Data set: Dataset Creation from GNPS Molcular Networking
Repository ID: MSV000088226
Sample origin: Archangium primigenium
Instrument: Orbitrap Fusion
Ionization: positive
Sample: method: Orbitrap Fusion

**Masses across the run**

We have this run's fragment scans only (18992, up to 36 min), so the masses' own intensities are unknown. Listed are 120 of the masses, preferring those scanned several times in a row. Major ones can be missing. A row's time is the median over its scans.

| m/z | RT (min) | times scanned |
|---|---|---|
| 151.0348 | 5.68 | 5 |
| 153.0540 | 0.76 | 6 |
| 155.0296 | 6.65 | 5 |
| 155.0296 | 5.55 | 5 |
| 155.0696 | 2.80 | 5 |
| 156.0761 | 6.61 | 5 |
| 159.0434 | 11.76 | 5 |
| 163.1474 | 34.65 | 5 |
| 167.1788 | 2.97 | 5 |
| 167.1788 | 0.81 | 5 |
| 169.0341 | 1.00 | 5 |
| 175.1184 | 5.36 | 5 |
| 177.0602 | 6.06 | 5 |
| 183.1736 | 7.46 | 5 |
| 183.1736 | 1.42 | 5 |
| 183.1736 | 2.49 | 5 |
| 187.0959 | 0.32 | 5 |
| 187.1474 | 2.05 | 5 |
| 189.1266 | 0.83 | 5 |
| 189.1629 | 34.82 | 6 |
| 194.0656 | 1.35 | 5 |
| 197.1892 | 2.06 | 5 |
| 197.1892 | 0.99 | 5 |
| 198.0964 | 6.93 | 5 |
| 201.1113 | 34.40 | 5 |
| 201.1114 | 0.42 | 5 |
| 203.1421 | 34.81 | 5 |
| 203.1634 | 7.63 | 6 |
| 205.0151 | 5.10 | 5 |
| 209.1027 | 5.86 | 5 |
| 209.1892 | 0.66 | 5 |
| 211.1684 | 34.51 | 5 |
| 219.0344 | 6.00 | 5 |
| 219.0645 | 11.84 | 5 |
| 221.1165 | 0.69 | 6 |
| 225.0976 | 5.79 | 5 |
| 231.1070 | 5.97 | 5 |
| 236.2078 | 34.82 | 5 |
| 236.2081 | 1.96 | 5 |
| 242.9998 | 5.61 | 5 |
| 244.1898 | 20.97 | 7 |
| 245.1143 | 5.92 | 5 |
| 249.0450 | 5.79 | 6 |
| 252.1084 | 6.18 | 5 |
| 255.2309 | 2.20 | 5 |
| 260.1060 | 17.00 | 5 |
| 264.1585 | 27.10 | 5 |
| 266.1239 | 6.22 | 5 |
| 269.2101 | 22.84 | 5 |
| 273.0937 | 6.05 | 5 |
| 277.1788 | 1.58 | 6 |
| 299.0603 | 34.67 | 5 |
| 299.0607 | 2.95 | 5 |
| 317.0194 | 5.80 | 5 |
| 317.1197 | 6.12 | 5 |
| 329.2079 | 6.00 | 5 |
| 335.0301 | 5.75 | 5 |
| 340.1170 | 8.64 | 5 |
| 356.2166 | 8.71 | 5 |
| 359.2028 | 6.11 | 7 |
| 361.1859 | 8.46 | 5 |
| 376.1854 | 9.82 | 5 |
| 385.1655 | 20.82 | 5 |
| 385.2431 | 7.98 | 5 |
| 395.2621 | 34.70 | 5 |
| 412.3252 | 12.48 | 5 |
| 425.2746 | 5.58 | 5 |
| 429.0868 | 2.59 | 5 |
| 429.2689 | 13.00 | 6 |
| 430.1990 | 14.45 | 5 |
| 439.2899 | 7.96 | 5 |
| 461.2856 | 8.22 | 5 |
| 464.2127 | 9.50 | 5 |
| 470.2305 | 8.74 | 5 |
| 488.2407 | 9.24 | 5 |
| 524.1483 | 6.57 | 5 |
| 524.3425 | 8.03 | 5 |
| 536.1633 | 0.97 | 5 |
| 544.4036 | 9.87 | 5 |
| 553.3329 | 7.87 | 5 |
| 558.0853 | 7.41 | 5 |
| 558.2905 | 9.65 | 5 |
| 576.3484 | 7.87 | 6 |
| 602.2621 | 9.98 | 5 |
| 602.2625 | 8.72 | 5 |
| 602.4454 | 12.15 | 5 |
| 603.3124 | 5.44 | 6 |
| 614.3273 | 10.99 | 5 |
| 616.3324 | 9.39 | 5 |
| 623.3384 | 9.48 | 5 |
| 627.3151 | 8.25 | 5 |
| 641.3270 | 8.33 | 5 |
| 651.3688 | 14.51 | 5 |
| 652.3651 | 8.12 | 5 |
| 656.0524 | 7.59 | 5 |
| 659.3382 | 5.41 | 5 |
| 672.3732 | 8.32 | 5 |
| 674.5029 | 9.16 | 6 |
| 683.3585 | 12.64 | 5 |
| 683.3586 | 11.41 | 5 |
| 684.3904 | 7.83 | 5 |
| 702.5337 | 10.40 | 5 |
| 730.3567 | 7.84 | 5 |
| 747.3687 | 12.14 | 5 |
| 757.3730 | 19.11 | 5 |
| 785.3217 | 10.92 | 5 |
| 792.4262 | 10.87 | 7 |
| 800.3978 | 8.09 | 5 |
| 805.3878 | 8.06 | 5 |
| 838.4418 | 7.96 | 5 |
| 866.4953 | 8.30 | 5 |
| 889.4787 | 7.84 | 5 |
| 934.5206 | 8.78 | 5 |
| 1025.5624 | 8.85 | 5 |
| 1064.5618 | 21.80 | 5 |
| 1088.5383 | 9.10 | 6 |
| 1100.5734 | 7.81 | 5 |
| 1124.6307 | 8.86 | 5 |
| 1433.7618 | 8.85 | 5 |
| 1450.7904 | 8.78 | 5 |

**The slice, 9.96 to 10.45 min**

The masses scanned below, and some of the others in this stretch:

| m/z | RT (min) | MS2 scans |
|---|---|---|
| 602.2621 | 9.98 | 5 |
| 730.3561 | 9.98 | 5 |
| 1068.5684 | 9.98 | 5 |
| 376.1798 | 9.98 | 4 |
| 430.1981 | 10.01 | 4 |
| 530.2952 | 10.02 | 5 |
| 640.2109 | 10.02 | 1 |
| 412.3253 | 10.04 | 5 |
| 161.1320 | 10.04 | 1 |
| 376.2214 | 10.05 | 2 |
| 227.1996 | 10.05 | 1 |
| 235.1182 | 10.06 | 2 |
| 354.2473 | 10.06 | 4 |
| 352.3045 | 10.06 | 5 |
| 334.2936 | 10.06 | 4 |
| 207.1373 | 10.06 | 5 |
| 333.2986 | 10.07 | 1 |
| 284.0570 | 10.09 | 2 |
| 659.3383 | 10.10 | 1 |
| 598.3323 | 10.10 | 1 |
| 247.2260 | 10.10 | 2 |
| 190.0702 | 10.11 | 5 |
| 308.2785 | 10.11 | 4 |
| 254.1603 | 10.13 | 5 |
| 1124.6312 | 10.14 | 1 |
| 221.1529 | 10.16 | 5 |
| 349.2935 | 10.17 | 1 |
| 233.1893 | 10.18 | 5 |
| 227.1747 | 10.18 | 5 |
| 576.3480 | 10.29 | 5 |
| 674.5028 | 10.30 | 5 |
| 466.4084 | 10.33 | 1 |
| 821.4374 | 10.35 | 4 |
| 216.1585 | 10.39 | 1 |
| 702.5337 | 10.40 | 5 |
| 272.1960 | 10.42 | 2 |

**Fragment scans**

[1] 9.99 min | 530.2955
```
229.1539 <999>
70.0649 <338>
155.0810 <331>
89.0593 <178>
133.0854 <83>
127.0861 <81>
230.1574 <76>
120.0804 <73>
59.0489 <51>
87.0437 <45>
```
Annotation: [M+H]+ of C27H39N5O6; a weak lead is CCC(C)C(NC(=O)C1CCCN1C(=O)C(Cc1ccccc1)NC(=O)C1CCCN1C(=O)CN)C(=O)O or something close to it. Class: Polypeptides.
Possible structures for C27H39N5O6 [M+H]+ (probability): CCC(C)C(NC(=O)C1CCCN1C(=O)C(Cc1ccccc1)NC(=O)C1CCCN1C(=O)CN)C(=O)O 10%; CC(C)CC(NC(=O)C1CCCN1C(=O)C(Cc1ccccc1)NC(=O)C1CCCN1C(=O)CN)C(=O)O 7%; other 83%

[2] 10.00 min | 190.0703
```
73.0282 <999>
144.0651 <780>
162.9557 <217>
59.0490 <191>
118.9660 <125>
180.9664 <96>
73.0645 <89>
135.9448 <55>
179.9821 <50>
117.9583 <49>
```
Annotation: Mass differences fit CH2O2 to 144.0651. Fragments: 144.0651 C6H10NO3+, 73.0645 C4H9O+, 73.0282 C3H5O2+, 59.0490 C3H7O+. Ion C7H12NO5+, likely [M+H]+ of C7H11NO5; structure open.

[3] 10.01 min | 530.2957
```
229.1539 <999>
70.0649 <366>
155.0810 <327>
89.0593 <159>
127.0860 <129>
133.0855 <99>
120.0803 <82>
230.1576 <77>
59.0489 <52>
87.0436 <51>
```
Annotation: Assigned product ions: 229.1539 C11H21N2O3+, 155.0810 C7H11N2O2+, 127.0860 C6H11N2O+, 70.0649 C4H8N+. [M+H]+ of C27H39N5O6; a weak lead is CCC(C)C(NC(=O)C1CCCN1C(=O)C(Cc1ccccc1)NC(=O)C1CCCN1C(=O)CN)C(=O)O or something close to it.
Possible structures for C27H39N5O6 [M+H]+ (probability): CCC(C)C(NC(=O)C1CCCN1C(=O)C(Cc1ccccc1)NC(=O)C1CCCN1C(=O)CN)C(=O)O 10%; CC(C)CC(NC(=O)C1CCCN1C(=O)C(Cc1ccccc1)NC(=O)C1CCCN1C(=O)CN)C(=O)O 7%; other 83%

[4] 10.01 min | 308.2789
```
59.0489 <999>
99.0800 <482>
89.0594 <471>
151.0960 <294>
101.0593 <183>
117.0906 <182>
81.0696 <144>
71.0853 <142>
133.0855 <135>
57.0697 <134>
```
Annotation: Fragments: 99.0800 C6H11O+, 59.0489 C3H7O+. Ion C16H38NO4+, likely [M+NH4]+ of C16H34O4; structure open.

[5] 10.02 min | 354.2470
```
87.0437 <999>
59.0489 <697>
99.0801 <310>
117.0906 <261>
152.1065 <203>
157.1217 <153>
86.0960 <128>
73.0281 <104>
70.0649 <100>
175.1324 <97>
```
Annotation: Fragment formulas: 117.0906 C6H13O2+, 99.0801 C6H11O+, 87.0437 C4H7O2+, 59.0489 C3H7O+. Composition C16H36NO7+; not identified further.

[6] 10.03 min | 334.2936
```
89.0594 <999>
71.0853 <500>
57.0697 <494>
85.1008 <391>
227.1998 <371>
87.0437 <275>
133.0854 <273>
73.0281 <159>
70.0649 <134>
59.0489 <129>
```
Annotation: Assigned product ions: 87.0437 C4H7O2+, 85.1008 C6H13+, 71.0853 C5H11+, 57.0697 C4H9+. Ion formula probably C18H40NO4+.
Possible structures for C18H36O4 [M+NH4]+ (probability): 2-[2-(2-dodec-1-enoxyethoxy)ethoxy]ethanol, CCCCCCCCCCC=COCCOCCOCCO 25%; other 75%

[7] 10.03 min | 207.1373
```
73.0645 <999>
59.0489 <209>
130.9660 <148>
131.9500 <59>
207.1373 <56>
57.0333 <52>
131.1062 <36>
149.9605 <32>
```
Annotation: Peaks explained: 73.0645 C4H9O+, 59.0489 C3H7O+. Ion formula probably C13H19O2+.

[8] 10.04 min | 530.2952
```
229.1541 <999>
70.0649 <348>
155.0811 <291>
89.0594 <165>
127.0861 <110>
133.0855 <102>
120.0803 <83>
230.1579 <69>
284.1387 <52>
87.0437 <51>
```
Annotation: Assigned ions: 229.1541 C11H21N2O3+, 155.0811 C7H11N2O2+, 127.0861 C6H11N2O+, 70.0649 C4H8N+. [M+H]+ of C27H39N5O6; a weak lead is CCC(C)C(NC(=O)C1CCCN1C(=O)C(Cc1ccccc1)NC(=O)C1CCCN1C(=O)CN)C(=O)O or something close to it. Class: Polypeptides.
Possible structures for C27H39N5O6 [M+H]+ (probability): CCC(C)C(NC(=O)C1CCCN1C(=O)C(Cc1ccccc1)NC(=O)C1CCCN1C(=O)CN)C(=O)O 10%; CC(C)CC(NC(=O)C1CCCN1C(=O)C(Cc1ccccc1)NC(=O)C1CCCN1C(=O)CN)C(=O)O 7%; other 83%

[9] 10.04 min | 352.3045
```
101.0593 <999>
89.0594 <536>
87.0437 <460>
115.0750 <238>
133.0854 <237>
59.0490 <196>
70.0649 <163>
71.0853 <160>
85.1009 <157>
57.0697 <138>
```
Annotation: Assigned product ions: 115.0750 C6H11O2+, 101.0593 C5H9O2+, 87.0437 C4H7O2+, 85.1009 C6H13+, 71.0853 C5H11+, 59.0490 C3H7O+. [M+NH4]+ of C18H38O5; a weak lead is 2-[2-[2-(2-decoxyethoxy)ethoxy]ethoxy]ethanol, CCCCCCCCCCOCCOCCOCCOCCO or something close to it. Class: Organooxygen compounds.

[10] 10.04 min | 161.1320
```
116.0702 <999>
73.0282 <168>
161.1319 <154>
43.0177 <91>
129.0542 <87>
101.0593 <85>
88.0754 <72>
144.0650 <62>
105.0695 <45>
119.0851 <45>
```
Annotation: Ion formula probably C12H17+. The call may need more than this one scan. Much of the strong signal is not assigned to this ion.

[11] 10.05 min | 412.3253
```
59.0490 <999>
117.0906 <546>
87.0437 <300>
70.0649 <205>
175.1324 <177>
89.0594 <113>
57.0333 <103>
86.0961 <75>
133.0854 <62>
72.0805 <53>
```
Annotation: Fragment formulas: 117.0906 C6H13O2+, 87.0437 C4H7O2+, 59.0490 C3H7O+. Composition C20H46NO7+; not identified further. Class: Organooxygen compounds.

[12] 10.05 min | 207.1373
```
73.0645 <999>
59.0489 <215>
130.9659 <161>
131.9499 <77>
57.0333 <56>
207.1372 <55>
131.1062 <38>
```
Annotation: Fragment formulas: 73.0645 C4H9O+, 59.0489 C3H7O+, 57.0333 C3H5O+. Ion formula probably C13H19O2+.

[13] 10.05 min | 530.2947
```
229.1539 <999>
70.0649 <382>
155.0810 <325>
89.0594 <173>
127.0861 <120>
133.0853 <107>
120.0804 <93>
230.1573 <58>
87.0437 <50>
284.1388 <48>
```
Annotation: Assigned ions: 229.1539 C11H21N2O3+, 70.0649 C4H8N+. [M+H]+ of C27H39N5O6; a weak lead is CCC(C)C(NC(=O)C1CCCN1C(=O)C(Cc1ccccc1)NC(=O)C1CCCN1C(=O)CN)C(=O)O or something close to it. Class: Polypeptides.
Possible structures for C27H39N5O6 [M+H]+ (probability): CCC(C)C(NC(=O)C1CCCN1C(=O)C(Cc1ccccc1)NC(=O)C1CCCN1C(=O)CN)C(=O)O 10%; CC(C)CC(NC(=O)C1CCCN1C(=O)C(Cc1ccccc1)NC(=O)C1CCCN1C(=O)CN)C(=O)O 7%; other 83%

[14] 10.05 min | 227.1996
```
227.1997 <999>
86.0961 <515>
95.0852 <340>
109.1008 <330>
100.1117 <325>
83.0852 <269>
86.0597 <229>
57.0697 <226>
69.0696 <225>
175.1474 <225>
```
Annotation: Small ions: 109.1008 C8H13+, 95.0852 C7H11+, 83.0852 C6H11+, 69.0696 C5H9+, 57.0697 C4H9+.

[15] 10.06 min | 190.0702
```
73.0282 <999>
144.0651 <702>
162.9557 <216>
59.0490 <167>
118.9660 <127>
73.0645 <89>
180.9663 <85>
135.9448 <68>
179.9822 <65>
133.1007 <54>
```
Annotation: Mass differences fit CH2O2 to 144.0651. Fragment formulas: 144.0651 C6H10NO3+, 73.0645 C4H9O+, 73.0282 C3H5O2+, 59.0490 C3H7O+. Ion C7H12NO5+, likely [M+H]+ of C7H11NO5; structure open.

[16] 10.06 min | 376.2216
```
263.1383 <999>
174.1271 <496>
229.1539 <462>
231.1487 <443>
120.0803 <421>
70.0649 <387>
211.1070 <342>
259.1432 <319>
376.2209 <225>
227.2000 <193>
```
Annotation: Assigned ions: 263.1383 C14H19N2O3+, 174.1271 C12H16N+. Ion formula probably C20H30N3O4+.
Possible structures for C20H29N3O4 [M+H]+ (probability): Phe-Pro-Ile, CCC(C)C(NC(=O)C1CCCN1C(=O)C(N)Cc1ccccc1)C(=O)O 29%; Ile-Pro-Phe, CCC(C)C(N)C(=O)N1CCCC1C(=O)NC(Cc1ccccc1)C(=O)O 5%; Leu-Pro-Phe, CC(C)CC(N)C(=O)N1CCCC1C(=O)NC(Cc1ccccc1)C(=O)O 4%; Ile-Phe-Pro, CCC(C)C(N)C(=O)NC(Cc1ccccc1)C(=O)N1CCCC1C(=O)O 4%; other 58%

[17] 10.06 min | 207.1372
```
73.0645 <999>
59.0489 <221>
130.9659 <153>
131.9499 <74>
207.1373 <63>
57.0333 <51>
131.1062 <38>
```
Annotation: Fragments: 73.0645 C4H9O+, 59.0489 C3H7O+. Ion formula probably C13H19O2+.

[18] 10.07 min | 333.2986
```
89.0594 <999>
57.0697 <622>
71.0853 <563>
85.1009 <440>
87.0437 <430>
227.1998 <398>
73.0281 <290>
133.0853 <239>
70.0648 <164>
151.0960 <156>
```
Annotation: Small ions: 89.0594 C4H9O2+, 87.0437 C4H7O2+, 85.1009 C6H13+, 71.0853 C5H11+, 57.0697 C4H9+.

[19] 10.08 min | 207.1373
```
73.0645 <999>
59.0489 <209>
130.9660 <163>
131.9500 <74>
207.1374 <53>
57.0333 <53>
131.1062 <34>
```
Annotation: Peaks explained: 73.0645 C4H9O+, 59.0489 C3H7O+, 57.0333 C3H5O+. Ion formula probably C13H19O2+.

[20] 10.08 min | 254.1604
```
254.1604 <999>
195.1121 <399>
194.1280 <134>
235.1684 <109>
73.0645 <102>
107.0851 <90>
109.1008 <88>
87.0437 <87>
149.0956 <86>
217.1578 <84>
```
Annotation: Small ions: 73.0645 C4H9O+.

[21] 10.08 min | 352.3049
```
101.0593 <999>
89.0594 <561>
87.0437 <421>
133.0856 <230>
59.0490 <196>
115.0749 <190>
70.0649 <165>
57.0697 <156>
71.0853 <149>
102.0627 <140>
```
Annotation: Assigned ions: 101.0593 C5H9O2+, 87.0437 C4H7O2+, 59.0490 C3H7O+. [M+NH4]+ of C18H38O5; a weak lead is 2-[2-[2-(2-decoxyethoxy)ethoxy]ethoxy]ethanol, CCCCCCCCCCOCCOCCOCCOCCO or something close to it. Class: Organooxygen compounds.

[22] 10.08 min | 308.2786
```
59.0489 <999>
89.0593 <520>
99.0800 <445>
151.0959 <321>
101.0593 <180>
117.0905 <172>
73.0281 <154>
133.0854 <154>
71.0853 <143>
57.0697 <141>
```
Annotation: Fragment formulas: 151.0959 C6H15O4+, 101.0593 C5H9O2+, 99.0800 C6H11O+, 59.0489 C3H7O+. Ion C16H38NO4+, likely [M+NH4]+ of C16H34O4; structure open.

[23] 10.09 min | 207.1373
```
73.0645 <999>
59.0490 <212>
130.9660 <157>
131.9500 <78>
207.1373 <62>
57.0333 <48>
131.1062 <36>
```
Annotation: Ion formula probably C13H19O2+.

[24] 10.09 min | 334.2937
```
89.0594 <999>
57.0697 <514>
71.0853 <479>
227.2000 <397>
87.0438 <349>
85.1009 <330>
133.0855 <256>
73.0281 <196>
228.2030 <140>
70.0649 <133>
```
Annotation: Assigned ions: 87.0438 C4H7O2+, 85.1009 C6H13+, 71.0853 C5H11+, 57.0697 C4H9+. Ion formula probably C18H40NO4+.
Possible structures for C18H36O4 [M+NH4]+ (probability): 2-[2-(2-dodec-1-enoxyethoxy)ethoxy]ethanol, CCCCCCCCCCC=COCCOCCOCCO 25%; other 75%

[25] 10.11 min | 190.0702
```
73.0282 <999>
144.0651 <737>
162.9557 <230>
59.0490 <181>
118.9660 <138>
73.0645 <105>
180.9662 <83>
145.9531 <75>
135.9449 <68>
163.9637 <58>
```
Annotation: Mass differences fit CH2O2 to 144.0651. Assigned product ions: 144.0651 C6H10NO3+, 73.0282 C3H5O2+. Ion C7H12NO5+, likely [M+H]+ of C7H11NO5; structure open.

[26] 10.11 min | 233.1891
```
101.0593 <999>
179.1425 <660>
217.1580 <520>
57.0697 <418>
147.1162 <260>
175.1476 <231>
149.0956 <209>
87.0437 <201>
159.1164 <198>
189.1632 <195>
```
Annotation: Fragment formulas: 217.1580 C15H21O+, 179.1425 C12H19O+. Ion formula probably C16H25O+.

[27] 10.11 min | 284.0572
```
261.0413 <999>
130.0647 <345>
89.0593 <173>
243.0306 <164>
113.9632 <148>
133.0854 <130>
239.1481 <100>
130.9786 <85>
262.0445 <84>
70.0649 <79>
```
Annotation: Likely metal adduct ion.

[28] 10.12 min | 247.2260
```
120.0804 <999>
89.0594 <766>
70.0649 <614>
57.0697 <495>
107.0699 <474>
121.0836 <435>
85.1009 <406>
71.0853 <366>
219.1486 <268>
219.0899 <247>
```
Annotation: Small ions: 107.0699 C4H11O3+, 89.0594 C4H9O2+, 85.1009 C6H13+, 71.0853 C5H11+, 57.0697 C4H9+.

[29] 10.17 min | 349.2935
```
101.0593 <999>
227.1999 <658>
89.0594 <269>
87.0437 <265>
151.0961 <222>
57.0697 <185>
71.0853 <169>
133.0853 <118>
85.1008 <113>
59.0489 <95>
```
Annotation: [M+H]+ of C19H40O5; a weak lead is 2-[2-[2-(2-undecoxyethoxy)ethoxy]ethoxy]ethanol, CCCCCCCCCCCOCCOCCOCCOCCO or something close to it. Class: Organooxygen compounds.
Possible structures for C19H40O5 [M+H]+ (probability): 2-[2-[2-(2-undecoxyethoxy)ethoxy]ethoxy]ethanol, CCCCCCCCCCCOCCOCCOCCOCCO 40%; 2-[2-[2-[2-(3-methyldecoxy)ethoxy]ethoxy]ethoxy]ethanol, CCCCCCCC(C)CCOCCOCCOCCOCCO 4%; 2-[2-[2-[2-(2-methyldecoxy)ethoxy]ethoxy]ethoxy]ethanol, CCCCCCCCC(C)COCCOCCOCCOCCO 4%; other 52%

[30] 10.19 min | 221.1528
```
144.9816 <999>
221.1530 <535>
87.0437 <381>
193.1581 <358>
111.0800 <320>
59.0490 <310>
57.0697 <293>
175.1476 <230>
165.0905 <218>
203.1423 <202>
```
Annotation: Mass differences fit H2O to 203.1423, CO to 193.1581, CH2O2 to 175.1476, C4H8 to 165.0905. Assigned ions: 193.1581 C13H21O+, 87.0437 C4H7O2+. Ion C14H21O2+, likely [M+H]+ of C14H20O2; structure open.

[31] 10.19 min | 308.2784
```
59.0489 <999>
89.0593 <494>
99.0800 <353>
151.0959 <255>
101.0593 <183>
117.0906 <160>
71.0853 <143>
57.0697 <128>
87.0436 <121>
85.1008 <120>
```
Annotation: Fragments: 151.0959 C6H15O4+, 101.0593 C5H9O2+, 99.0800 C6H11O+, 59.0489 C3H7O+. Ion C16H38NO4+, likely [M+NH4]+ of C16H34O4; structure open.

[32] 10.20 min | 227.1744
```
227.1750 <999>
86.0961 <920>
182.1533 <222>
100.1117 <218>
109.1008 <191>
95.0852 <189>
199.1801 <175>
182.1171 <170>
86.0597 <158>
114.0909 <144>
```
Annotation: Fragments: 182.1533 C11H20NO+, 109.1008 C8H13+, 100.1117 C6H14N+, 86.0961 C5H12N+. Composition C12H23N2O2+; not identified further. Class: Carboxylic acids and derivatives.

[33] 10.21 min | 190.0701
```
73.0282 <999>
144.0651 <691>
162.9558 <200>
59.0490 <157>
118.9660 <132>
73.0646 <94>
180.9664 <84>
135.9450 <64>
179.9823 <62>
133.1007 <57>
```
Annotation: Mass differences fit CH2O2 to 144.0651. Assigned product ions: 144.0651 C6H10NO3+, 73.0646 C4H9O+, 73.0282 C3H5O2+, 59.0490 C3H7O+. Ion C7H12NO5+, likely [M+H]+ of C7H11NO5; structure open.

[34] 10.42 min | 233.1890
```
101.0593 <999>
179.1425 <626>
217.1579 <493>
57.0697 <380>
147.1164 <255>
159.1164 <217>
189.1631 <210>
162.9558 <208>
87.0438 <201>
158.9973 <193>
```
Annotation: Peaks explained: 217.1579 C15H21O+, 179.1425 C12H19O+, 147.1164 C11H15+, 57.0697 C4H9+. Ion formula probably C16H25O+.

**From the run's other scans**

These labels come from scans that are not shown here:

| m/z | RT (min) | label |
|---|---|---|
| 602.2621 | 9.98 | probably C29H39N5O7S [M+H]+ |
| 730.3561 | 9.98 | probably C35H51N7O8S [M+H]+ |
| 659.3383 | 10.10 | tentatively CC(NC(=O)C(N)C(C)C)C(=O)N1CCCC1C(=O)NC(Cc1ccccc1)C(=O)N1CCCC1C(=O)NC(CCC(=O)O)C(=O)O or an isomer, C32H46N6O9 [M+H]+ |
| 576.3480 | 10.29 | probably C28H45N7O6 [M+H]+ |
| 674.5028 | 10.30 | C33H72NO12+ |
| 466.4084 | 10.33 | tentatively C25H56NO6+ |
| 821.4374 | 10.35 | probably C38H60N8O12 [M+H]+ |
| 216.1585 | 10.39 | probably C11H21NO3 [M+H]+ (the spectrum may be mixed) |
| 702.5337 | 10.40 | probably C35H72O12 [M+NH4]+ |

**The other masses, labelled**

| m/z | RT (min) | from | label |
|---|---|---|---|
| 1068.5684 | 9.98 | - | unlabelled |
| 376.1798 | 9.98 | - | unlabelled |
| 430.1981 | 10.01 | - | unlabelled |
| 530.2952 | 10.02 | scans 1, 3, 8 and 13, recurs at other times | tentatively CCC(C)C(NC(=O)C1CCCN1C(=O)C(Cc1ccccc1)NC(=O)C1CCCN1C(=O)CN)C(=O)O or an isomer, C27H39N5O6 [M+H]+ (perhaps background, or a peak's tail) |
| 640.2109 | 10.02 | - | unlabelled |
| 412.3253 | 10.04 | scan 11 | C20H46NO7+ |
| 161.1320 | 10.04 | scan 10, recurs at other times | tentatively C12H17+ (the spectrum may be mixed) (perhaps background, or a peak's tail) |
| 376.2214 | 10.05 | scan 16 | tentatively C20H30N3O4+ |
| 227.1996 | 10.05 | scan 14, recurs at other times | unlabelled (perhaps background, or a peak's tail) |
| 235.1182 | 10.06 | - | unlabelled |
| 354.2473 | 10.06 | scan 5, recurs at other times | C16H36NO7+ (perhaps background, or a peak's tail) |
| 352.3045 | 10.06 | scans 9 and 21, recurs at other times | tentatively 2-[2-[2-(2-decoxyethoxy)ethoxy]ethoxy]ethanol or an isomer, C18H38O5 [M+NH4]+, usually a lab contaminant (perhaps background, or a peak's tail) |
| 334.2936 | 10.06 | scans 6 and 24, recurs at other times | tentatively C18H40NO4+ (perhaps background, or a peak's tail) |
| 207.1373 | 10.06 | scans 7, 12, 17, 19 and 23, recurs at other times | tentatively C13H19O2+ (perhaps background, or a peak's tail) |
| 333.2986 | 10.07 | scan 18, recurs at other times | unlabelled (perhaps background, or a peak's tail) |
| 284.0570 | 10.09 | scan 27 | probably a metal adduct ion |
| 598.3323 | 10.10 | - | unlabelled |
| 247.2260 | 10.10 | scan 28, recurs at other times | unlabelled (perhaps background, or a peak's tail) |
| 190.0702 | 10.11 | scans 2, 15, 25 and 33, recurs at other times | probably C7H11NO5 [M+H]+ (perhaps background, or a peak's tail) |
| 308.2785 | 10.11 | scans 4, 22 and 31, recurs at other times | probably C16H34O4 [M+NH4]+ (perhaps background, or a peak's tail) |
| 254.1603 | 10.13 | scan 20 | unlabelled |
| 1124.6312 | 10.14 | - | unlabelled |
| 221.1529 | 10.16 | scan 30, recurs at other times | probably C14H20O2 [M+H]+ (perhaps background, or a peak's tail) |
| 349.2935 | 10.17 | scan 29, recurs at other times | tentatively 2-[2-[2-(2-undecoxyethoxy)ethoxy]ethoxy]ethanol or an isomer, C19H40O5 [M+H]+, usually a lab contaminant (perhaps background, or a peak's tail) |
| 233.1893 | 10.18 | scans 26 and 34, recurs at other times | tentatively C16H25O+ (perhaps background, or a peak's tail) |
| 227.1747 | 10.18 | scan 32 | C12H23N2O2+ |
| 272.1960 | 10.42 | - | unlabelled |